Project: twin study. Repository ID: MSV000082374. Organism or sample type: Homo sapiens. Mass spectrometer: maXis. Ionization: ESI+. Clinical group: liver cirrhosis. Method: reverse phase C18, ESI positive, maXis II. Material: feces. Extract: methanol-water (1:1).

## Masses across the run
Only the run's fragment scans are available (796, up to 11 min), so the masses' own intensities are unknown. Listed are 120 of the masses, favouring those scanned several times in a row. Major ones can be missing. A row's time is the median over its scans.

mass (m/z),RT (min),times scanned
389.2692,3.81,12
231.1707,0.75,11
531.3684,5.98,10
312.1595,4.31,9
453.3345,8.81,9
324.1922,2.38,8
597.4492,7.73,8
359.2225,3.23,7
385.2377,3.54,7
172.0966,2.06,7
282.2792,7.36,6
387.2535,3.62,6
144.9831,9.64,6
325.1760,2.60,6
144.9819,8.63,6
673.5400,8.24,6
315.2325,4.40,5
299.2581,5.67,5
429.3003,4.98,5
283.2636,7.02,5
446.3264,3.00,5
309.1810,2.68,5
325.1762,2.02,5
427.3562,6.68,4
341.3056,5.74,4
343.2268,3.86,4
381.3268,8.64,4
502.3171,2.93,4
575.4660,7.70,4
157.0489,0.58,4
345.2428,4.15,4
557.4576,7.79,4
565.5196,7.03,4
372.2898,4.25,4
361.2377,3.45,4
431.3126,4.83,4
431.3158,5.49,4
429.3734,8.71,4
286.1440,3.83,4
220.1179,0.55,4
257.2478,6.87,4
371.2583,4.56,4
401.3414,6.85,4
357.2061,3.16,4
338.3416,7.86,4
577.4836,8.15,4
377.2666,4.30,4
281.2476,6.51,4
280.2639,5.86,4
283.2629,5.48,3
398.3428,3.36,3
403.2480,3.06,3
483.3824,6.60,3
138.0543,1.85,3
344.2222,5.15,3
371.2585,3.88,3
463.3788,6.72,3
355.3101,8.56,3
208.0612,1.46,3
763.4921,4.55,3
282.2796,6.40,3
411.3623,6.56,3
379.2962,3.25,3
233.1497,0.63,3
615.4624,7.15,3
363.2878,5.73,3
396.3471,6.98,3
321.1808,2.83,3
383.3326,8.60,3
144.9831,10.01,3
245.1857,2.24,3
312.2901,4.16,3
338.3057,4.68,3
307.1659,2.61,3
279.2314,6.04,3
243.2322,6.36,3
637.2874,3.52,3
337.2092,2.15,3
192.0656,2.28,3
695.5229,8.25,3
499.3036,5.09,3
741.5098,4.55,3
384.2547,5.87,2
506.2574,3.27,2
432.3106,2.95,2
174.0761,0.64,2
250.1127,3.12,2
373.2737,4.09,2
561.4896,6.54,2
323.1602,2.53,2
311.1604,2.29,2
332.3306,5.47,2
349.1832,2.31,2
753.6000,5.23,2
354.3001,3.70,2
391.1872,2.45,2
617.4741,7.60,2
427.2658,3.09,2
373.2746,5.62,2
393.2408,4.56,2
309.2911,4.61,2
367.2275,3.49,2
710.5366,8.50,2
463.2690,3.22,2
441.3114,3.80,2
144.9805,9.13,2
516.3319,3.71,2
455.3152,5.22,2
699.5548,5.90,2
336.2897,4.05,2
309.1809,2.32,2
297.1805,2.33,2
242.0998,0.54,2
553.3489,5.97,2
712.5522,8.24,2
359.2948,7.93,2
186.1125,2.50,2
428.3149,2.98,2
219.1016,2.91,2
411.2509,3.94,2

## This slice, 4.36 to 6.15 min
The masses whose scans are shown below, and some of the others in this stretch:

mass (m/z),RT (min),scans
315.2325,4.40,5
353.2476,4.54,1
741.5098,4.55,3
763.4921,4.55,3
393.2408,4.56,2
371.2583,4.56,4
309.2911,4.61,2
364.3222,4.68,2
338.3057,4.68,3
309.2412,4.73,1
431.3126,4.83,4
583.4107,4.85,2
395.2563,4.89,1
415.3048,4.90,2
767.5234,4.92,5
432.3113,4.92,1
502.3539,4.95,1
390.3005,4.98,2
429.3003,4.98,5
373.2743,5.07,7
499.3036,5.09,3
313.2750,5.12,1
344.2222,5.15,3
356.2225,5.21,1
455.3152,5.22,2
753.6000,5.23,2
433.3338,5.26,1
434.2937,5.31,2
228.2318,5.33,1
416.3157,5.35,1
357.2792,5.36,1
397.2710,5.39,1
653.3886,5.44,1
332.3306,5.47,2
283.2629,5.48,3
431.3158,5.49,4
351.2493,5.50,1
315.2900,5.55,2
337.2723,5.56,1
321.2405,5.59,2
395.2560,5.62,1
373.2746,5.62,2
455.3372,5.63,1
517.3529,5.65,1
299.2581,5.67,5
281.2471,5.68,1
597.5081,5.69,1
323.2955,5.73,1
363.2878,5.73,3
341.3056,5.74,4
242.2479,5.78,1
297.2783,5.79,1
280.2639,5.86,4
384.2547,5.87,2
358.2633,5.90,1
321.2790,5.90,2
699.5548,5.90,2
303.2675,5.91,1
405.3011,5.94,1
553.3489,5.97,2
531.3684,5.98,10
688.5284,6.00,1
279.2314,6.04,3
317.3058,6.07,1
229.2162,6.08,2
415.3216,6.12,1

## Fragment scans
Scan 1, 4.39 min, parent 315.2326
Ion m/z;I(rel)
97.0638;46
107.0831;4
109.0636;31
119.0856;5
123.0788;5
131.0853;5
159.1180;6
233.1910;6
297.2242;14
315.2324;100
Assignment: The ion is C21H31O2+. Confidence 0.99.
Assigned peaks:
- 315.2324: C21H31O2+ precursor
- 131.0853: C10H11+
- 119.0856: C9H11+
- 109.0636: C7H9O+
- 97.0638: C6H9O+

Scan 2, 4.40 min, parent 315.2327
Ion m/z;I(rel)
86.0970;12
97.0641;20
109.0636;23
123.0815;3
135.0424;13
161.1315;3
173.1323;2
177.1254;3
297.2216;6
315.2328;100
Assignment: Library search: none. Formula: undetermined. Mass differences fit H2O to 297.2216. Fragments with one fitting formula: 173.1323 C13H17+, 161.1315 C12H17+, 86.0970 C5H12N+.

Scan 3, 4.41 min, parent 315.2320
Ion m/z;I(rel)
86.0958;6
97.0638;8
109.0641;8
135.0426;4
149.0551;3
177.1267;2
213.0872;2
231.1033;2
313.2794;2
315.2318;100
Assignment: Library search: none. Formula: undetermined. Fragments with one fitting formula: 86.0958 C5H12N+.

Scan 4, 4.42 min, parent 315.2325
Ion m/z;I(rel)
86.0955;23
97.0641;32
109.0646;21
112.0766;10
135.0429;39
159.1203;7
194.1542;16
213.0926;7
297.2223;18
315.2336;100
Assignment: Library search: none. Formula: undetermined. Mass differences fit H2O to 297.2223. Fragments with one fitting formula: 86.0955 C5H12N+.

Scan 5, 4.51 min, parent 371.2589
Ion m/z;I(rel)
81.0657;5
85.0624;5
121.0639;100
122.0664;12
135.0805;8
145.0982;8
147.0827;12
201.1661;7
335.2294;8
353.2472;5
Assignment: Tentative composition C24H35O3+. A better scan would help confirm this. Confidence 0.82.
Assigned peaks:
- 353.2472: C24H33O2+
- 135.0805: C9H11O+
- 121.0639: C8H9O+

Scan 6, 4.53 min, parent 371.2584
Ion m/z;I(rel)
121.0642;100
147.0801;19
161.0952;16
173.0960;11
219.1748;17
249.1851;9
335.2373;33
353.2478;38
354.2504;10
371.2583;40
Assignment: The ion is C24H35O3+. Confidence 1.00. Likely class: Steroids and steroid derivatives.
Assigned peaks:
- 371.2583: C24H35O3+ precursor
- 353.2478: C24H33O2+
- 335.2373: C24H31O+
- 249.1851: C16H25O2+
- 219.1748: C15H23O+
- 173.0960: C12H13O+
- 161.0952: C11H13O+
- 147.0801: C10H11O+
- 121.0642: C8H9O+

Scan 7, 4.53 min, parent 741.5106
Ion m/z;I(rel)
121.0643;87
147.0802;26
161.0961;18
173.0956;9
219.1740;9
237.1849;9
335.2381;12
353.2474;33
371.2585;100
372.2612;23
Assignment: The ion is C48H69O6+. Confidence 0.99. Likely class: Steroids and steroid derivatives.
Assigned peaks:
- 371.2585: C24H35O3+
- 353.2474: C24H33O2+
- 237.1849: C15H25O2+
- 219.1740: C15H23O+
- 173.0956: C12H13O+
- 161.0961: C11H13O+
- 147.0802: C10H11O+
- 121.0643: C8H9O+

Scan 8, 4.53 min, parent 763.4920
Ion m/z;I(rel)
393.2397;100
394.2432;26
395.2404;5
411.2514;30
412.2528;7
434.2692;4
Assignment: Tentative composition C48H68NaO6+. Confidence 0.64. Likely class: Steroids and steroid derivatives.

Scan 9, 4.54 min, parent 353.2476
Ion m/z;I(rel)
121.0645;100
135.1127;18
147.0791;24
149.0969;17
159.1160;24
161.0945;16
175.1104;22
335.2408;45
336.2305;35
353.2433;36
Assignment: Tentative composition C24H33O2+. Confidence 0.90.
Ranked candidates for C24H32O2 [M+H]+:
- Quinbolone, CC12C=CC(=O)C=C1CCC1C2CCC2(C)C(OC3=CCCC3)CCC12: 0.33
- CCCCCC1=CC2C(CCC3(C)C(=O)CCC23)C2(C)C=CC(=O)C=C12: 0.06
- CC(C)CC=C1CC2C(CCC3(C)C(=O)CCC23)C2(C)C=CC(=O)C=C12: 0.05
- something else: 0.56
Assigned peaks:
- 353.2433: C24H33O2+ precursor
- 175.1104: C12H15O+
- 161.0945: C11H13O+
- 159.1160: C12H15+
- 147.0791: C10H11O+
- 121.0645: C8H9O+

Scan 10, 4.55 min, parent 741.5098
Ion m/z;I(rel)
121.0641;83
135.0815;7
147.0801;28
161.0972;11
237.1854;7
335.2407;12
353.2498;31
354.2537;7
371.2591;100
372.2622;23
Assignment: The ion is C48H69O6+. Confidence 0.99. Likely class: Steroids and steroid derivatives.
Assigned peaks:
- 371.2591: C24H35O3+
- 335.2407: C17H35O6+
- 237.1854: C15H25O2+
- 147.0801: C10H11O+
- 121.0641: C8H9O+

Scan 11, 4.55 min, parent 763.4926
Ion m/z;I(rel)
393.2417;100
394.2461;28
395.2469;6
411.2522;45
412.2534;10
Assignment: Tentative composition C48H68NaO6+. Confidence 0.64. Likely class: Steroids and steroid derivatives.
Assigned peaks:
- 411.2522: C26H35O4+
- 393.2417: C26H33O3+

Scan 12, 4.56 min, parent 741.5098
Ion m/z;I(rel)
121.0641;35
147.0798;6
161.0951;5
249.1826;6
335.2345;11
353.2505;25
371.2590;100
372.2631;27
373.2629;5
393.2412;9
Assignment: The ion is C48H69O6+. Confidence 0.99. Likely class: Steroids and steroid derivatives.
Assigned peaks:
- 393.2412: C26H33O3+
- 371.2590: C24H35O3+
- 335.2345: C24H31O+
- 249.1826: C16H25O2+
- 161.0951: C11H13O+
- 147.0798: C10H11O+
- 121.0641: C8H9O+

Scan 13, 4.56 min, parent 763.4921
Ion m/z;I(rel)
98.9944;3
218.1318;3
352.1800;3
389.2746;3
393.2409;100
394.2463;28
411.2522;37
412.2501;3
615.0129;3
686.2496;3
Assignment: Tentative composition C48H68NaO6+. Confidence 0.64. Likely class: Steroids and steroid derivatives.
Assigned peaks:
- 411.2522: C26H35O4+

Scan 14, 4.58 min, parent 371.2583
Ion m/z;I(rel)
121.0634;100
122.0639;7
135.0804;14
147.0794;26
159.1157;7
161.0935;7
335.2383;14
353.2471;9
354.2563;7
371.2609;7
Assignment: [M+H]+ of C24H34O3; best candidate, uncertain: 3-Oxochola-1,4-dien-24-oic Acid, CC(CCC(=O)O)C1CCC2C3CCC4=CC(=O)C=CC4(C)C3CCC12C. Confidence 0.59. Likely class: Steroids and steroid derivatives.
Ranked candidates for C24H34O3 [M+H]+:
- 3-Oxochola-1,4-dien-24-oic Acid, CC(CCC(=O)O)C1CCC2C3CCC4=CC(=O)C=CC4(C)C3CCC12C: 0.59
- something else: 0.41
Assigned peaks:
- 371.2609: C24H35O3+ precursor
- 353.2471: C24H33O2+
- 159.1157: C12H15+
- 147.0794: C10H11O+
- 135.0804: C9H11O+
- 121.0634: C8H9O+

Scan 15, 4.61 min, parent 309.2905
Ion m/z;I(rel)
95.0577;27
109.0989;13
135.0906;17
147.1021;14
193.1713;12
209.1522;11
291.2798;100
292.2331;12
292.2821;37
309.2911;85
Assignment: Tentative composition C19H37N2O+.

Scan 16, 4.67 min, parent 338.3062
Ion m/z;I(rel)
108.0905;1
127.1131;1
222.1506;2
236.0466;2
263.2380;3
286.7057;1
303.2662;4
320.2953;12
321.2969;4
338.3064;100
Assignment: The ion is C21H40NO2+.

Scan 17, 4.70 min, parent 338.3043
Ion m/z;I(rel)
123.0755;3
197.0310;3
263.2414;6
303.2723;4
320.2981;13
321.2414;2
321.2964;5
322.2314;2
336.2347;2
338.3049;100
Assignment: Tentative composition C21H40NO2+.

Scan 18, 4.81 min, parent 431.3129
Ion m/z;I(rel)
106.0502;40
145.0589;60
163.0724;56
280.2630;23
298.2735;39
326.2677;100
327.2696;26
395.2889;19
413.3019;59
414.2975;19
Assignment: Likely formula C22H42N2O6 ([M+H]+, ion C22H43N2O6+). Confidence 0.95.
Ranked candidates for C22H42N2O6 [M+H]+:
- N-3-hydroxy-13-methyl-hexadecanoyl glycyl-serine, CC(C)CCCCCCCCCCCC(O)CC(=O)NCC(=O)NC(CO)C(=O)O: 0.46
- CCCCCCCCCCCCCCC(O)CC(=O)NCC(=O)NC(CO)C(=O)O (in silico): 0.04
- something else: 0.50
Assigned peaks:
- 413.3019: C22H41N2O5+
- 395.2889: C22H39N2O4+
- 326.2677: C19H36NO3+
- 298.2735: C18H36NO2+
- 280.2630: C18H34NO+
- 106.0502: C3H8NO3+

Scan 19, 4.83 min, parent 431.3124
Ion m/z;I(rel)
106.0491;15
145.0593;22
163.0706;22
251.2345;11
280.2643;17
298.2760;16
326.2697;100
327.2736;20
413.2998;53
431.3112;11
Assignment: Likely formula C22H42N2O6 ([M+H]+, ion C22H43N2O6+). Confidence 0.98.
Ranked candidates for C22H42N2O6 [M+H]+:
- N-3-hydroxy-13-methyl-hexadecanoyl glycyl-serine, CC(C)CCCCCCCCCCCC(O)CC(=O)NCC(=O)NC(CO)C(=O)O: 0.46
- CCCCCCCCCCCCCCC(O)CC(=O)NCC(=O)NC(CO)C(=O)O (in silico): 0.04
- something else: 0.50
Assigned peaks:
- 431.3112: C22H43N2O6+ precursor
- 413.2998: C22H41N2O5+
- 326.2697: C19H36NO3+
- 280.2643: C18H34NO+
- 251.2345: C17H31O+
- 163.0706: C5H11N2O4+
- 145.0593: C5H9N2O3+
- 106.0491: C3H8NO3+

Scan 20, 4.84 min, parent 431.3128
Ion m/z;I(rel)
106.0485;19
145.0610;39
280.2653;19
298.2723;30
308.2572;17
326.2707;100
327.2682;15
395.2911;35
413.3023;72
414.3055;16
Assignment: Tentative composition C27H43O4+. A better scan would help confirm this. Much of the strong signal is not assigned to this ion.

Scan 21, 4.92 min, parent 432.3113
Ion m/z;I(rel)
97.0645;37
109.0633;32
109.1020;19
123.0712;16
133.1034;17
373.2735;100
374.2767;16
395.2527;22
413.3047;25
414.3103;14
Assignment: The ion is C26H42NO4+. Confidence 0.95.
Assigned peaks:
- 373.2735: C24H37O3+
- 109.0633: C7H9O+
- 97.0645: C6H9O+

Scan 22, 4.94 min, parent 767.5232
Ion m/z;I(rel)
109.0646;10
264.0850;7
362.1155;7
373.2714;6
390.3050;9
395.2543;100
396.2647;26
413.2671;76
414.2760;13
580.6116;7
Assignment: Tentative composition C48H72NaO6+. Confidence 0.59.
Assigned peaks:
- 414.2760: C26H38O4+•
- 396.2647: C26H36O3+•
- 109.0646: C7H9O+

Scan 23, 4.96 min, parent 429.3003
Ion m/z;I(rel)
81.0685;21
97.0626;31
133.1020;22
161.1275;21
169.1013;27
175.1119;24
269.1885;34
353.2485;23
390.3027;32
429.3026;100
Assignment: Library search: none. Formula: undetermined. Fragments with one fitting formula: 169.1013 C13H13+.

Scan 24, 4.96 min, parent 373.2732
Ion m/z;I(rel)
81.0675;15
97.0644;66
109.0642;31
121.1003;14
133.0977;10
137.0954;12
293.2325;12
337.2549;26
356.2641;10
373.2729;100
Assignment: The ion is C24H37O3+. Confidence 0.99.
Ranked candidates for C24H36O3 [M+H]+:
- CC(=O)OCC(C)C1CCC2C3CCC4=CC(=O)CCC4(C)C3CCC12C: 0.14
- CC(C)OCC(=O)C1CCC2C3CCC4=CC(=O)CCC4(C)C3CCC12C: 0.07
- CC12CCC(=O)C=C1CCC1(C)C2(C)CCC2(C)C(C(=O)CO)CCC21C: 0.04
- CC(C1OCCO1)C1CCC2C3CCC4=CC(=O)CCC4(C)C3CCC12C: 0.04
- CCC(OC(C)=O)C1CCC2C3CCC4=CC(=O)CCC4(C)C3CCC12C: 0.04
- something else: 0.67
Assigned peaks:
- 373.2729: C24H37O3+ precursor
- 137.0954: C9H13O+
- 121.1003: C9H13+
- 109.0642: C7H9O+
- 97.0644: C6H9O+

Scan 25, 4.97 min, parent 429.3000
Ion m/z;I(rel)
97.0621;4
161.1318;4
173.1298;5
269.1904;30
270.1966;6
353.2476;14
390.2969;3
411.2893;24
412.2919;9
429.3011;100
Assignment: Likely formula C27H40O4 ([M+H]+, ion C27H41O4+). Confidence 0.88.
Ranked candidates for C27H40O4 [M+H]+:
- CC1C2C(CC3C4CC=C5CC(=O)CCC5(C)C4CCC32C)OC12CCC(C)(O)CO2: 0.05
- CC1C2C(CC3C4CCC5=CC(=O)CCC5(C)C4CCC32C)OC12CCC(C)(CO)O2 (in silico): 0.05
- something else: 0.90
Assigned peaks:
- 429.3011: C27H41O4+ precursor
- 411.2893: C27H39O3+
- 353.2476: C24H33O2+
- 269.1904: C19H25O+
- 161.1318: C12H17+

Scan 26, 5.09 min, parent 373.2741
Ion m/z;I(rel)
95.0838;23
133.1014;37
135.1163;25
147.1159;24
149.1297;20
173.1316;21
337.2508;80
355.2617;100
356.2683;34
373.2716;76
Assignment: The ion is C24H37O3+. Confidence 1.00. Likely class: Steroids and steroid derivatives.
Assigned peaks:
- 373.2716: C24H37O3+ precursor
- 356.2683: C24H36O2+•
- 355.2617: C24H35O2+
- 337.2508: C24H33O+
- 173.1316: C13H17+
- 147.1159: C11H15+
- 135.1163: C10H15+
- 133.1014: C10H13+

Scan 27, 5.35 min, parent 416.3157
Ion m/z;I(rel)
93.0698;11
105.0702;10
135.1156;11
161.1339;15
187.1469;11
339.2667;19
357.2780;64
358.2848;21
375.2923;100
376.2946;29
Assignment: Tentative composition C26H42NO3+. Confidence 0.81.
Assigned peaks:
- 358.2848: C24H38O2+•
- 357.2780: C24H37O2+
- 339.2667: C24H35O+
- 187.1469: C14H19+
- 135.1156: C10H15+
- 105.0702: C8H9+
- 93.0698: C7H9+

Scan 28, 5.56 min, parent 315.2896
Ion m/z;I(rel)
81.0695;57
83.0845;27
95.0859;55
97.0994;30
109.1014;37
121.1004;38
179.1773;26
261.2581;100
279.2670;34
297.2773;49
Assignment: Likely formula C19H38O3 ([M+H]+, ion C19H39O3+). Confidence 0.86.
Assigned peaks:
- 297.2773: C19H37O2+
- 279.2670: C19H35O+
- 261.2581: C19H33+
- 121.1004: C9H13+
- 109.1014: C8H13+
- 95.0859: C7H11+
- 83.0845: C6H11+
- 81.0695: C6H9+

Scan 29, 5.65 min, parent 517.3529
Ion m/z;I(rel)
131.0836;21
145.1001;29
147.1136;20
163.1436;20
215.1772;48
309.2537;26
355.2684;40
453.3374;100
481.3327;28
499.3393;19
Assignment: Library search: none. Formula: undetermined. Mass differences fit H2O to 499.3393, 2 H2O to 481.3327, CH2O2 + H2O to 453.3374. Fragments with one fitting formula: 145.1001 C11H13+.

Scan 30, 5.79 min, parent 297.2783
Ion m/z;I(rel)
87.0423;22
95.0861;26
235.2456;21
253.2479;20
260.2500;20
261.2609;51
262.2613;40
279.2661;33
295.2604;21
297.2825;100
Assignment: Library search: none. Formula: undetermined. Mass differences fit H2O to 279.2661. Fragments with one fitting formula: 95.0861 C7H11+.

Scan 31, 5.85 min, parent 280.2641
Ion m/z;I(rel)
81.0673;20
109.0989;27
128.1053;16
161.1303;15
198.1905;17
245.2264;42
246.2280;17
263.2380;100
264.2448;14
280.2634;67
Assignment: Tentative composition C18H34NO+.

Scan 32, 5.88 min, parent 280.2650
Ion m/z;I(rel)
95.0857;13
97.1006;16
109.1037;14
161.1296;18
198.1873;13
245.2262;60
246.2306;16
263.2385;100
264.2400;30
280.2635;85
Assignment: The ion is C18H34NO+. A better scan would help confirm this.

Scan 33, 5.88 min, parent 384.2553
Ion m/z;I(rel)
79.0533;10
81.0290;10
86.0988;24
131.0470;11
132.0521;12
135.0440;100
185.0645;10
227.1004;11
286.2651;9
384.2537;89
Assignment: Tentative composition C24H34NO3+. Confidence 0.60. Likely class: Benzodioxoles.
Assigned peaks:
- 384.2537: C24H34NO3+ precursor
- 135.0440: C8H7O2+
- 79.0533: C6H7+

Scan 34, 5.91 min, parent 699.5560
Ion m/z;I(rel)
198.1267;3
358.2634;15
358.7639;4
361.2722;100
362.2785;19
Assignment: Tentative composition C42H76NaO6+. Confidence 0.58.

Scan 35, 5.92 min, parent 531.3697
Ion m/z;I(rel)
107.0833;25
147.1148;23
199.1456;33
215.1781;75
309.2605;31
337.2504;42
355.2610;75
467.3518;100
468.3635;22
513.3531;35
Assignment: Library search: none. Formula: undetermined. Mass differences fit CH2O2 + H2O to 467.3518.

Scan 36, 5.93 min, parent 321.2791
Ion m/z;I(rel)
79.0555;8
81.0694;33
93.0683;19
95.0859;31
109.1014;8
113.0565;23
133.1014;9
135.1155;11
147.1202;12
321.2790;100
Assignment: The ion is C21H37O2+.

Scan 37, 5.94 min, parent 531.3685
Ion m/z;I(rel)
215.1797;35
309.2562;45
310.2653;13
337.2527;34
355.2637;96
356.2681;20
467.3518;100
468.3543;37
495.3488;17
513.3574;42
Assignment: Tentative composition C32H51O6+. Confidence 0.78.
Assigned peaks:
- 513.3574: C32H49O5+
- 467.3518: C31H47O3+
- 355.2637: C24H35O2+
- 337.2527: C24H33O+
- 310.2653: C23H34+•
- 309.2562: C23H33+
- 215.1797: C16H23+

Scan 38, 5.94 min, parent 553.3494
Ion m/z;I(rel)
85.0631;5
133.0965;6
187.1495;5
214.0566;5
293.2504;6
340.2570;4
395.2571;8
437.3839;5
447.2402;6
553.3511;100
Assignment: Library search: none. Formula: undetermined. Fragments with one fitting formula: 133.0965 C5H13N2O2+.

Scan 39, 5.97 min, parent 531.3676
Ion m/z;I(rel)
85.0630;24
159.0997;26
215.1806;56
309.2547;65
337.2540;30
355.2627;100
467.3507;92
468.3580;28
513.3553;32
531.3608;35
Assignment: Tentative composition C32H51O6+. Confidence 0.78.
Assigned peaks:
- 531.3608: C32H51O6+ precursor
- 513.3553: C32H49O5+
- 468.3580: C31H48O3+•
- 467.3507: C31H47O3+
- 355.2627: C24H35O2+
- 309.2547: C23H33+

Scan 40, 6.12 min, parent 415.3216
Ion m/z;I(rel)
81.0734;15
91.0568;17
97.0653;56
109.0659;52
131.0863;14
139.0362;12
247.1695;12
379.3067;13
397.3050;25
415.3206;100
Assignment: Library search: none. Formula: undetermined. Fragments with one fitting formula: 97.0653 C6H9O+.

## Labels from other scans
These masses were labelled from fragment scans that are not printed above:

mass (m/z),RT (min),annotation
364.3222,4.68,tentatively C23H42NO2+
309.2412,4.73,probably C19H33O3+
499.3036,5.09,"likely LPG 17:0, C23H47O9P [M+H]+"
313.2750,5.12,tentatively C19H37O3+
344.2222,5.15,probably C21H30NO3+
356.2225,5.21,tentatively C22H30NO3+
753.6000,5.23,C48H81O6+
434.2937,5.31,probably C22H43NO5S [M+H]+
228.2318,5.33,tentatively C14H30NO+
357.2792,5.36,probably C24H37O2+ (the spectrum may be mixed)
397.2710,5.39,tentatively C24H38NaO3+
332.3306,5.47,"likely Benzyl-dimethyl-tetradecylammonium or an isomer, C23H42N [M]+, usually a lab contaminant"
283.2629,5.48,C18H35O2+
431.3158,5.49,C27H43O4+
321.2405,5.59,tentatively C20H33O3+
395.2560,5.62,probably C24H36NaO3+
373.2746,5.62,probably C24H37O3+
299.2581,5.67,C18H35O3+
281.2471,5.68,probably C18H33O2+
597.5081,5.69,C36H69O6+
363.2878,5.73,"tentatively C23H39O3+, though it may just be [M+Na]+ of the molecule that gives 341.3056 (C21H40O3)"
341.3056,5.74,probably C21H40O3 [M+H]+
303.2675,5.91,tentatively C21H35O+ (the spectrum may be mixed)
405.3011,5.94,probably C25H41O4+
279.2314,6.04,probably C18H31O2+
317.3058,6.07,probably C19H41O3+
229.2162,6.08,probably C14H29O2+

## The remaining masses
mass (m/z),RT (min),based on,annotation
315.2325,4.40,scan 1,C21H31O2+
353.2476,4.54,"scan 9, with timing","probably [M+H-H2O]+ of the molecule that gives 371.2583 (tentatively 3-Oxochola-1,4-dien-24-oic Acid)"
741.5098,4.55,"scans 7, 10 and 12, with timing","probably [2M+H]+ of the molecule that gives 371.2583 (tentatively 3-Oxochola-1,4-dien-24-oic Acid)"
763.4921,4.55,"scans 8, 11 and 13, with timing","probably [2M+Na]+ of the molecule that gives 371.2583 (tentatively 3-Oxochola-1,4-dien-24-oic Acid)"
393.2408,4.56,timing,"probably [M+Na]+ of the molecule that gives 371.2583 (tentatively 3-Oxochola-1,4-dien-24-oic Acid)"
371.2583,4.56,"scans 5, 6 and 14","tentatively 3-Oxochola-1,4-dien-24-oic Acid, C24H34O3 [M+H]+"
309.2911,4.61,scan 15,tentatively C19H37N2O+
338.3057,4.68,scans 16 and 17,probably C21H40NO2+
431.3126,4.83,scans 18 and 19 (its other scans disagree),probably C22H42N2O6 [M+H]+
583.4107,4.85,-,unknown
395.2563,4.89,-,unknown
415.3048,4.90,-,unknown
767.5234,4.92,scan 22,tentatively C48H72NaO6+
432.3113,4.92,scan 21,C26H42NO4+
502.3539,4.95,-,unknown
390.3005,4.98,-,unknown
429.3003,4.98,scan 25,probably C27H40O4 [M+H]+
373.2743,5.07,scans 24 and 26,C24H37O3+
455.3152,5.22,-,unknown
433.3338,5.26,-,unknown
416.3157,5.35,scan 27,tentatively C26H42NO3+
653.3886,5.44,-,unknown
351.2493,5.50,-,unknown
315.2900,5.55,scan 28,probably C19H38O3 [M+H]+
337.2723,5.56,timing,probably [M+Na]+ of the molecule that gives 315.2900 (C19H38O3)
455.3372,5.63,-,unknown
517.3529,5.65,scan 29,unknown
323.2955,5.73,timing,probably [M+H-H2O]+ of the molecule that gives 341.3056 (C21H40O3)
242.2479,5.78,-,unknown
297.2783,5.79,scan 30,unknown
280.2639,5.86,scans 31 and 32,tentatively C18H34NO+
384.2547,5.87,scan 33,tentatively C24H34NO3+
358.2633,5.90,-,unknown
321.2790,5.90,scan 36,probably C21H37O2+
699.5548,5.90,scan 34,tentatively C42H76NaO6+
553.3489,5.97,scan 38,unknown
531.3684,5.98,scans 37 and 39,tentatively C32H51O6+
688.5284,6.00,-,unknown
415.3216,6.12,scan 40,unknown

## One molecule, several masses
- At 4.56 min, 5 masses probably come from one molecule, tentatively 3-Oxochola-1,4-dien-24-oic Acid (C24H34O3): 371.2583 [M+H]+, 393.2408 [M+Na]+, 353.2476 [M+H-H2O]+, 741.5098 [2M+H]+ and 763.4921 [2M+Na]+.
- At 5.55 min, 2 masses probably come from one molecule, C19H38O3: 315.2900 [M+H]+ and 337.2723 [M+Na]+.
- At 5.74 min, 2 masses probably come from one molecule, C21H40O3: 341.3056 [M+H]+ and 323.2955 [M+H-H2O]+.